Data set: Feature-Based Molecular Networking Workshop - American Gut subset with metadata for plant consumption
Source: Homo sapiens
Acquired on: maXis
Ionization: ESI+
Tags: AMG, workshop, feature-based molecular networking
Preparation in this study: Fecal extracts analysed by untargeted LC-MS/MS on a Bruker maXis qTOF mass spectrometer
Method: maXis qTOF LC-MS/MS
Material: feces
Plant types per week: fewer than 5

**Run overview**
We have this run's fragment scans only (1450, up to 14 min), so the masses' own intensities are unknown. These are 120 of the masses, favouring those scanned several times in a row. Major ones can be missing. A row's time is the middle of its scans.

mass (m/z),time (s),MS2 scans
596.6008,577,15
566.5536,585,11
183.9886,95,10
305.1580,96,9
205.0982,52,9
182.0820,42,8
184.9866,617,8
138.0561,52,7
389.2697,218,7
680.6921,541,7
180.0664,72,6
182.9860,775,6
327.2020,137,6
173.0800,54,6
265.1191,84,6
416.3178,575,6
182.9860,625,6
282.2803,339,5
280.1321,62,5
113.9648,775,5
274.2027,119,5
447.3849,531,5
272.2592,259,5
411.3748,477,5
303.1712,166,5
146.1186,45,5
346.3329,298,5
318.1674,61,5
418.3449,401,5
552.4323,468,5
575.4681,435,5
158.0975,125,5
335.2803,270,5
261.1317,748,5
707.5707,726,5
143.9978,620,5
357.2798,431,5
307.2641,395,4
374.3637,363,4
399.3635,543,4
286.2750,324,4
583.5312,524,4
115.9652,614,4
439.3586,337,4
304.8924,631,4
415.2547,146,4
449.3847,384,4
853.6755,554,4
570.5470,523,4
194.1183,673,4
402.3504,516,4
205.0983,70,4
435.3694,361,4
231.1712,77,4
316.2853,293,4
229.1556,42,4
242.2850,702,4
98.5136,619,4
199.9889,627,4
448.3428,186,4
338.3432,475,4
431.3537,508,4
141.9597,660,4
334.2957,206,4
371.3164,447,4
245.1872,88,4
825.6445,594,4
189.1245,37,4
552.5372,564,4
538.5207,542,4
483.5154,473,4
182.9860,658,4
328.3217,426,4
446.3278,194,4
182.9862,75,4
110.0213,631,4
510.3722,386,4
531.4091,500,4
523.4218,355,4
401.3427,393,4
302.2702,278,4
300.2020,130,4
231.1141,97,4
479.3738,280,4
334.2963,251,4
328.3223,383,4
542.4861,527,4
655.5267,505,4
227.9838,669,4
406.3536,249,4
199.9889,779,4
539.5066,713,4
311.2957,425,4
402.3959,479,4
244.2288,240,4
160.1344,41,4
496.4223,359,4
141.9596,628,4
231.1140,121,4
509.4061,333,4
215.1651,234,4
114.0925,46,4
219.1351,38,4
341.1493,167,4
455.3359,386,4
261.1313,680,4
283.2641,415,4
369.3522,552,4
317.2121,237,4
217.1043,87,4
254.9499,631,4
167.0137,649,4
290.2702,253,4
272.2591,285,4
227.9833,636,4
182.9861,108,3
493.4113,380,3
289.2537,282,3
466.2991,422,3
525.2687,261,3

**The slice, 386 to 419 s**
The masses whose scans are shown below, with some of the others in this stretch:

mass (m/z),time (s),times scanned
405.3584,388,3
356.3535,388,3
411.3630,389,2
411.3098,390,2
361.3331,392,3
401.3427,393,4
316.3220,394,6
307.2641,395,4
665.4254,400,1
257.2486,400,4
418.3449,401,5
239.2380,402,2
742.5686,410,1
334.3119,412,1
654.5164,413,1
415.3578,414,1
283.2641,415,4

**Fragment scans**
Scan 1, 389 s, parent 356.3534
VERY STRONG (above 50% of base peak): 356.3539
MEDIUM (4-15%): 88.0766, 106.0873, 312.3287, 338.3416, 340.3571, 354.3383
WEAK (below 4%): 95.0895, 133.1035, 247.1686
Ion formula C22H46NO2+; adduct and structure open.

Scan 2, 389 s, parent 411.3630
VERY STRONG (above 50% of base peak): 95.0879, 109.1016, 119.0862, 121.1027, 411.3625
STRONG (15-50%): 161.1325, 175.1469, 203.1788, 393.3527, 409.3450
Ion formula C29H47O+; adduct and structure open.
Fragment ions: 411.3625 C29H47O+ (precursor); 393.3527 C29H45+ (H2O lost); 161.1325 C12H17+; 121.1027 C9H13+; 119.0862 C9H11+; 109.1016 C8H13+

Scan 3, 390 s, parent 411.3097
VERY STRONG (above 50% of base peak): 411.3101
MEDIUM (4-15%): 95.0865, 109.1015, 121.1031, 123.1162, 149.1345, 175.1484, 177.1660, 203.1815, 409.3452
By mass alone: 109.1015 C8H13+, 95.0865 C7H11+.

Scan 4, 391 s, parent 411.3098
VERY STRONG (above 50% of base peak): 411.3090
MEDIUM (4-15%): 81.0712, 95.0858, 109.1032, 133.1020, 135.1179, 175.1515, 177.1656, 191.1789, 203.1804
By mass alone: 135.1179 C10H15+, 133.1020 C10H13+, 95.0858 C7H11+, 81.0712 C6H9+.

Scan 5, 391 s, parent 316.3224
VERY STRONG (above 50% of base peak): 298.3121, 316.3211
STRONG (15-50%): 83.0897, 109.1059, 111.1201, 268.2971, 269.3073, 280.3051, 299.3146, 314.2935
Tentative composition C19H42NO2+.

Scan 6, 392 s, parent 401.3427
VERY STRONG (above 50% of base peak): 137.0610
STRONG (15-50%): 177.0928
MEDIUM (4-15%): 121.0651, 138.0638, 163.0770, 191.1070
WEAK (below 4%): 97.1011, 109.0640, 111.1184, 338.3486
Ion formula C27H45O2+; adduct and structure open. Class: Prenol lipids.
Fragment ions: 191.1070 C12H15O2+; 177.0928 C11H13O2+; 163.0770 C10H11O2+; 137.0610 C8H9O2+; 121.0651 C8H9O+

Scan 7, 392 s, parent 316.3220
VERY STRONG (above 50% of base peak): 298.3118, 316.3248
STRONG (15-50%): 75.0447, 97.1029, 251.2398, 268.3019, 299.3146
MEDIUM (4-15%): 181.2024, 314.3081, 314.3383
Ion C19H42NO2+, likely [M+H]+ of C19H41NO2; structure open.
Fragment ions: 316.3248 C19H42NO2+ (precursor); 298.3118 C19H40NO+ (H2O lost); 268.3019 C18H38N+ (CH4O2 lost); 75.0447 C3H7O2+

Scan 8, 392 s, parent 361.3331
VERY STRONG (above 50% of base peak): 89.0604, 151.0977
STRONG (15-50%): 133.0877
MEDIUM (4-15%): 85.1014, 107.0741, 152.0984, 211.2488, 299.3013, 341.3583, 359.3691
Ion C21H45O4+, likely [M+H]+ of C21H44O4; structure open. A better scan would help confirm this.
Possible structures for C21H44O4 [M+H]+ (probability): 2-[2-(2-pentadecoxyethoxy)ethoxy]ethanol, CCCCCCCCCCCCCCCOCCOCCOCCO, p=0.37; 2-[2-[2-(3,7,11-trimethyldodecoxy)ethoxy]ethoxy]ethanol, CC(C)CCCC(C)CCCC(C)CCOCCOCCOCCO, p=0.03; other, p=0.60
Fragment ions: 151.0977 C6H15O4+; 85.1014 C6H13+

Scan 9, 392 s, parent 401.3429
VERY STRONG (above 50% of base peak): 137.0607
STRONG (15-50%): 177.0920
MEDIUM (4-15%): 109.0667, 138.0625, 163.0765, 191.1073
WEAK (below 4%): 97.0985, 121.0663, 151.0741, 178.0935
Ion formula C27H45O2+; adduct and structure open.
Fragment ions: 191.1073 C12H15O2+; 177.0920 C11H13O2+; 163.0765 C10H11O2+; 137.0607 C8H9O2+

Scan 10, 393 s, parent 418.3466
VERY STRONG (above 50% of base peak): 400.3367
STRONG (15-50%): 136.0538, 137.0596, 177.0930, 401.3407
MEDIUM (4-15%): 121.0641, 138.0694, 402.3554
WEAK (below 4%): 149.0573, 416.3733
Precursor loses H2O to 400.3367. Candidate ion formulas, none certain: C23H49NO3P+ 0.09.

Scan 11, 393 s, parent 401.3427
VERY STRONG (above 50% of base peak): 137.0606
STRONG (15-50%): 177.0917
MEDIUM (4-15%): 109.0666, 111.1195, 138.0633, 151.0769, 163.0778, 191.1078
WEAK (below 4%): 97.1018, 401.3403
Ion formula C27H45O2+; adduct and structure open.
Fragment ions: 401.3403 C27H45O2+ (precursor); 191.1078 C12H15O2+; 177.0917 C11H13O2+; 151.0769 C9H11O2+; 137.0606 C8H9O2+

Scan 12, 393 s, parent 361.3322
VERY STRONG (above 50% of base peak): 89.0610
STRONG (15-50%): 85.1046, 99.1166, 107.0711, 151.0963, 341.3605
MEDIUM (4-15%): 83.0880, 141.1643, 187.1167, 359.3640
Ion C21H45O4+, likely [M+H]+ of C21H44O4; structure open. Class: Organooxygen compounds.
Possible structures for C21H44O4 [M+H]+ (probability): 2-[2-(2-pentadecoxyethoxy)ethoxy]ethanol, CCCCCCCCCCCCCCCOCCOCCOCCO, p=0.43; 2-[2-[2-(2-methyltetradecan-3-yloxy)ethoxy]ethoxy]ethanol, CCCCCCCCCCCC(OCCOCCOCCO)C(C)C, p=0.04; other, p=0.53
Fragment ions: 141.1643 C10H21+; 107.0711 C4H11O3+; 99.1166 C7H15+

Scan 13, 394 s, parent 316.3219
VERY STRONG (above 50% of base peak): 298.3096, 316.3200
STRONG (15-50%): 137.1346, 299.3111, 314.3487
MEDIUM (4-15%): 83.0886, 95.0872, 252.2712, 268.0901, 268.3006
Unassigned.

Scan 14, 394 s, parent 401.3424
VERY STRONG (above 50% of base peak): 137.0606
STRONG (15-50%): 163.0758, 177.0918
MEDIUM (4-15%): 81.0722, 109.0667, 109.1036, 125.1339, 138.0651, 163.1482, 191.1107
Ion formula C27H45O2+; adduct and structure open. Class: Prenol lipids. A better scan would help confirm this.
Fragment ions: 177.0918 C11H13O2+; 163.1482 C12H19+; 163.0758 C10H11O2+; 137.0606 C8H9O2+; 125.1339 C9H17+

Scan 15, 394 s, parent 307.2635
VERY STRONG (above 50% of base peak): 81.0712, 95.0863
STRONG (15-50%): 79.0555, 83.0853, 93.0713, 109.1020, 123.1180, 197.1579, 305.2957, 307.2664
Ion formula C20H35O2+; adduct and structure open.
Fragment ions: 307.2664 C20H35O2+ (precursor); 123.1180 C9H15+ (C11H20O2 lost); 109.1020 C8H13+ (C12H22O2 lost); 95.0863 C7H11+; 93.0713 C7H9+; 83.0853 C6H11+; 81.0712 C6H9+; 79.0555 C6H7+

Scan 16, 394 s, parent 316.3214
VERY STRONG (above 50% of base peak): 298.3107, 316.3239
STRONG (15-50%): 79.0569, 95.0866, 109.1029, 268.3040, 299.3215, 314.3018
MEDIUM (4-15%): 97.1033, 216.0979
Ion C19H42NO2+, likely [M+H]+ of C19H41NO2; structure open.

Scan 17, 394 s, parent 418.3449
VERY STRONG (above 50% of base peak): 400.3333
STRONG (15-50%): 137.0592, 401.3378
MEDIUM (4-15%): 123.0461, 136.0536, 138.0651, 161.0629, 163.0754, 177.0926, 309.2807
Candidate ion formulas, none certain: C25H44N3O2+ 0.27.

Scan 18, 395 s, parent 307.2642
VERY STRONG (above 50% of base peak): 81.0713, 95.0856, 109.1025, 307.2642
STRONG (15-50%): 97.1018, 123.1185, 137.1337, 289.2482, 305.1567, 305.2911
Ion C20H35O2+, likely [M+H]+ of C20H34O2; structure open.
Fragment ions: 307.2642 C20H35O2+ (precursor); 137.1337 C10H17+ (C10H18O2 lost); 123.1185 C9H15+ (C11H20O2 lost); 109.1025 C8H13+ (C12H22O2 lost); 97.1018 C7H13+; 95.0856 C7H11+; 81.0713 C6H9+

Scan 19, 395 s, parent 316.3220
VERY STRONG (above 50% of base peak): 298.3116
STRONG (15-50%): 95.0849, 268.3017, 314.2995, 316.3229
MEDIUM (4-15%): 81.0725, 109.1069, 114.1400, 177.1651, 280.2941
Ion formula C19H42NO2+; adduct and structure open.
Fragment ions: 316.3229 C19H42NO2+ (precursor); 298.3116 C19H40NO+ (H2O lost); 268.3017 C18H38N+ (CH4O2 lost)

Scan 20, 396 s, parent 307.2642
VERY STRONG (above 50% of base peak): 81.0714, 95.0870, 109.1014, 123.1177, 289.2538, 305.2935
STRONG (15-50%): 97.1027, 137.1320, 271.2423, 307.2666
Ion C20H35O2+, likely [M+H]+ of C20H34O2; structure open.
Fragment ions: 307.2666 C20H35O2+ (precursor); 289.2538 C20H33O+ (H2O lost); 271.2423 C20H31+ (2 H2O lost); 123.1177 C9H15+ (C11H20O2 lost); 109.1014 C8H13+ (C12H22O2 lost); 97.1027 C7H13+; 95.0870 C7H11+

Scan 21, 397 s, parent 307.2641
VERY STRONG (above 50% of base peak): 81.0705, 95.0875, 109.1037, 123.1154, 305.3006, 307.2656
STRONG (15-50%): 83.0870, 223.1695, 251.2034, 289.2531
Ion formula C20H35O2+; adduct and structure open.

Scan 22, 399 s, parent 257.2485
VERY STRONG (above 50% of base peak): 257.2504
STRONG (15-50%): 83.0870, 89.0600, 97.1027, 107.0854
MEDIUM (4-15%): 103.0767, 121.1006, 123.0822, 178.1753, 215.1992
Ion C16H33O2+, likely [M+H]+ of C16H32O2; structure open.

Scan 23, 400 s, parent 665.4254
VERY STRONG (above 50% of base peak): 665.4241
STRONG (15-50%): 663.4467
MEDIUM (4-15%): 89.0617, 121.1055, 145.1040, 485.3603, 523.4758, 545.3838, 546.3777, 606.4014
Not annotated.

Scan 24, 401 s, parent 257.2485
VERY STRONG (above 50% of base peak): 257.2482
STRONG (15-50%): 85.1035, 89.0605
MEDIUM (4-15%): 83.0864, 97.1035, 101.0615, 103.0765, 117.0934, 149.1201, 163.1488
Ion formula C16H33O2+; adduct and structure open.

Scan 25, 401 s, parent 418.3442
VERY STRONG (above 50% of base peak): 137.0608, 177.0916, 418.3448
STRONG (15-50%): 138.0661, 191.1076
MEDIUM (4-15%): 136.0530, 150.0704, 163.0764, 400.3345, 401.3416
Precursor loses H2O to 400.3345. Candidate ion formulas, none certain: C25H44N3O2+ 0.87; C23H49NO3P+ 0.11. If right, neutral C25H43N3O2, [M+H]+. Under C25H44N3O2+: peaks explained: 400.3345 C25H42N3O+, 191.1076 C12H15O2+, 177.0916 C11H13O2+, 163.0764 C10H11O2+, 137.0608 C8H9O2+.

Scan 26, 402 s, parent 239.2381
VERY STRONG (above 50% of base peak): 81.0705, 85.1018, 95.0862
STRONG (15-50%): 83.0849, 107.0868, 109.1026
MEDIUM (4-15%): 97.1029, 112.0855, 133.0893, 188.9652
Elutes with scan 22, and together they fit one molecule, C16H32O2, as [M+H]+ there and [M+H-H2O]+ here. That would make the ion C16H31O+.
Fragment ions: 109.1026 C8H13+ (C8H18O lost); 107.0868 C8H11+; 95.0862 C7H11+ (C9H20O lost); 85.1018 C6H13+ (C10H18O lost); 81.0705 C6H9+ (C10H22O lost)

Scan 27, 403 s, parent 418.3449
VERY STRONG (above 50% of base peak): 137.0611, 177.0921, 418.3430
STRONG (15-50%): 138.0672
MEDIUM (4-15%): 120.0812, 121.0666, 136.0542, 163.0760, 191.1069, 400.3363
Precursor loses H2O to 400.3363. By mass alone: 137.0611 C8H9O2+, 120.0812 C8H10N+. Candidate ion formulas, none certain: C25H44N3O2+ 0.21.

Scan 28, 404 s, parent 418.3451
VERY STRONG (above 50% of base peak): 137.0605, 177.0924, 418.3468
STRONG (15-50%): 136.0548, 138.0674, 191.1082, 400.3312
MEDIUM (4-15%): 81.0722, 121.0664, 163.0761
Candidate ion formulas, none certain: C25H44N3O2+ 0.66. If right, neutral C25H43N3O2, [M+H]+. Under C25H44N3O2+: fragments: 191.1082 C12H15O2+, 177.0924 C11H13O2+, 163.0761 C10H11O2+, 138.0674 C6H8N3O+, 137.0605 C8H9O2+, 121.0664 C8H9O+.

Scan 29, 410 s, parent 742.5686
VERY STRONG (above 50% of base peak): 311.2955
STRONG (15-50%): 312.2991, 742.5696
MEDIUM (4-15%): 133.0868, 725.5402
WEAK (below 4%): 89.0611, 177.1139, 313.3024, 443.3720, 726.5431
Tentatively CCCCCCCCCCCCCCCCCC(=O)OCCOCCOCCOCCOCCOCCOCCOCCOCCOCCO or a related isomer (C38H76O12, [M+NH4]+).
Fragment ions: 742.5696 C38H80NO12+ (precursor); 311.2955 C20H39O2+; 133.0868 C6H13O3+

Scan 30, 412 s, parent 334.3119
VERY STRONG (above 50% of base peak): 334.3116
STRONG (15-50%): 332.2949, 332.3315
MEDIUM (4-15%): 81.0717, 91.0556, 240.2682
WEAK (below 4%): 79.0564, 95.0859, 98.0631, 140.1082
Tentative composition C22H40NO+.

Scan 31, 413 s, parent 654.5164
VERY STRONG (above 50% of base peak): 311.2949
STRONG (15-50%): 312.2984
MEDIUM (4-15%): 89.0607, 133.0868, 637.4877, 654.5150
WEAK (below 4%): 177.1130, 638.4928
Likely CCCCCCCCCCCCCCCCCC(=O)OCCOCCOCCOCCOCCOCCOCCOCCO or a close isomer (C34H68O10, [M+NH4]+).
Fragment ions: 654.5150 C34H72NO10+ (precursor); 311.2949 C20H39O2+

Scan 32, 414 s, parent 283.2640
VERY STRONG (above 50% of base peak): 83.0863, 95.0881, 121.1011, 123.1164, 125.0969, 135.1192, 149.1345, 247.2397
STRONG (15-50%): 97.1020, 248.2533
Ion formula C18H35O2+; adduct and structure open. Some main peaks are unassigned, so the spectrum may be mixed.

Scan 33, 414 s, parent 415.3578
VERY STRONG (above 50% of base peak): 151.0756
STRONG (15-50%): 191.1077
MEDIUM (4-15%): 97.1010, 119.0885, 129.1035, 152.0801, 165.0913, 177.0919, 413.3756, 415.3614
Tentative composition C28H47O2+.
Possible structures for C28H46O2 [M+H]+ (probability): CC(C)=CCCC(C)CCCC(C)CCCC1(C)CCc2cc(O)c(C)c(C)c2O1, p=0.14; CC(C)=CCCC(C)CCCC(C)CCCC1(C)CCc2c(C)c(O)cc(C)c2O1, p=0.13; other, p=0.73
Fragment ions: 415.3614 C28H47O2+ (precursor); 191.1077 C12H15O2+; 177.0919 C11H13O2+; 165.0913 C10H13O2+; 151.0756 C9H11O2+; 97.1010 C7H13+

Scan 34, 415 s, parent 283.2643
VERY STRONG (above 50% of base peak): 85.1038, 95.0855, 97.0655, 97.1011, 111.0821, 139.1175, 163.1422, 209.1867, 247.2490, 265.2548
Ion formula C18H35O2+; adduct and structure open. Some main peaks are unassigned, so the spectrum may be mixed.

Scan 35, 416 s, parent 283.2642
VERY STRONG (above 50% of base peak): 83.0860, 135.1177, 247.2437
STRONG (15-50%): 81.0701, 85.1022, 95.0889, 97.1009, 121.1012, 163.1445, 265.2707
Ion formula C18H35O2+; adduct and structure open.
Fragment ions: 247.2437 C18H31+ (2 H2O lost); 135.1177 C10H15+; 121.1012 C9H13+; 97.1009 C7H13+ (C11H22O2 lost); 85.1022 C6H13+ (C12H22O2 lost); 83.0860 C6H11+; 81.0701 C6H9+

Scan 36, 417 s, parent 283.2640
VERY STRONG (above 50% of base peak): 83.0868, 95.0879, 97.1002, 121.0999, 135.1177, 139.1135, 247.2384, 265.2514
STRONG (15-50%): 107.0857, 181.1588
By mass alone: 139.1135 C9H15O+, 83.0868 C6H11+.

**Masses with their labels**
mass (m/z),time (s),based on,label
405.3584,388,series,"probably a PEG-type polymer or detergent, in a series 44.026 Da apart in neutral mass"
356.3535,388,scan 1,probably C22H46NO2+
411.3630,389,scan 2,C29H47O+
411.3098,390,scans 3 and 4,unassigned
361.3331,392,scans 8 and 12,"probably C21H44O4 [M+H]+, in a PEG-type series, so probably a contaminant"
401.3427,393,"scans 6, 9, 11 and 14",C27H45O2+
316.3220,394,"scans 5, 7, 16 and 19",probably C19H41NO2 [M+H]+
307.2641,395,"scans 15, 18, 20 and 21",probably C20H34O2 [M+H]+
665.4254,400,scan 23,unassigned
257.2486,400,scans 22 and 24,probably C16H32O2 [M+H]+
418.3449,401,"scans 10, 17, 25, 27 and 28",unassigned
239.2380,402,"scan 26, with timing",probably [M+H-H2O]+ of the molecule that gives 257.2486 (C16H32O2)
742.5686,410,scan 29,"tentatively CCCCCCCCCCCCCCCCCC(=O)OCCOCCOCCOCCOCCOCCOCCOCCOCCOCCO or an isomer, C38H76O12 [M+NH4]+, usually a lab contaminant"
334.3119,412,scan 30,tentatively C22H40NO+
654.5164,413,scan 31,"likely CCCCCCCCCCCCCCCCCC(=O)OCCOCCOCCOCCOCCOCCOCCOCCO or an isomer, C34H68O10 [M+NH4]+, usually a lab contaminant"
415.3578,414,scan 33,tentatively C28H47O2+
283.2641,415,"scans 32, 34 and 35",probably C18H35O2+ (the spectrum may be mixed)

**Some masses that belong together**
- At 400 s, 2 masses probably come from one molecule, C16H32O2: 257.2486 [M+H]+ and 239.2380 [M+H-H2O]+.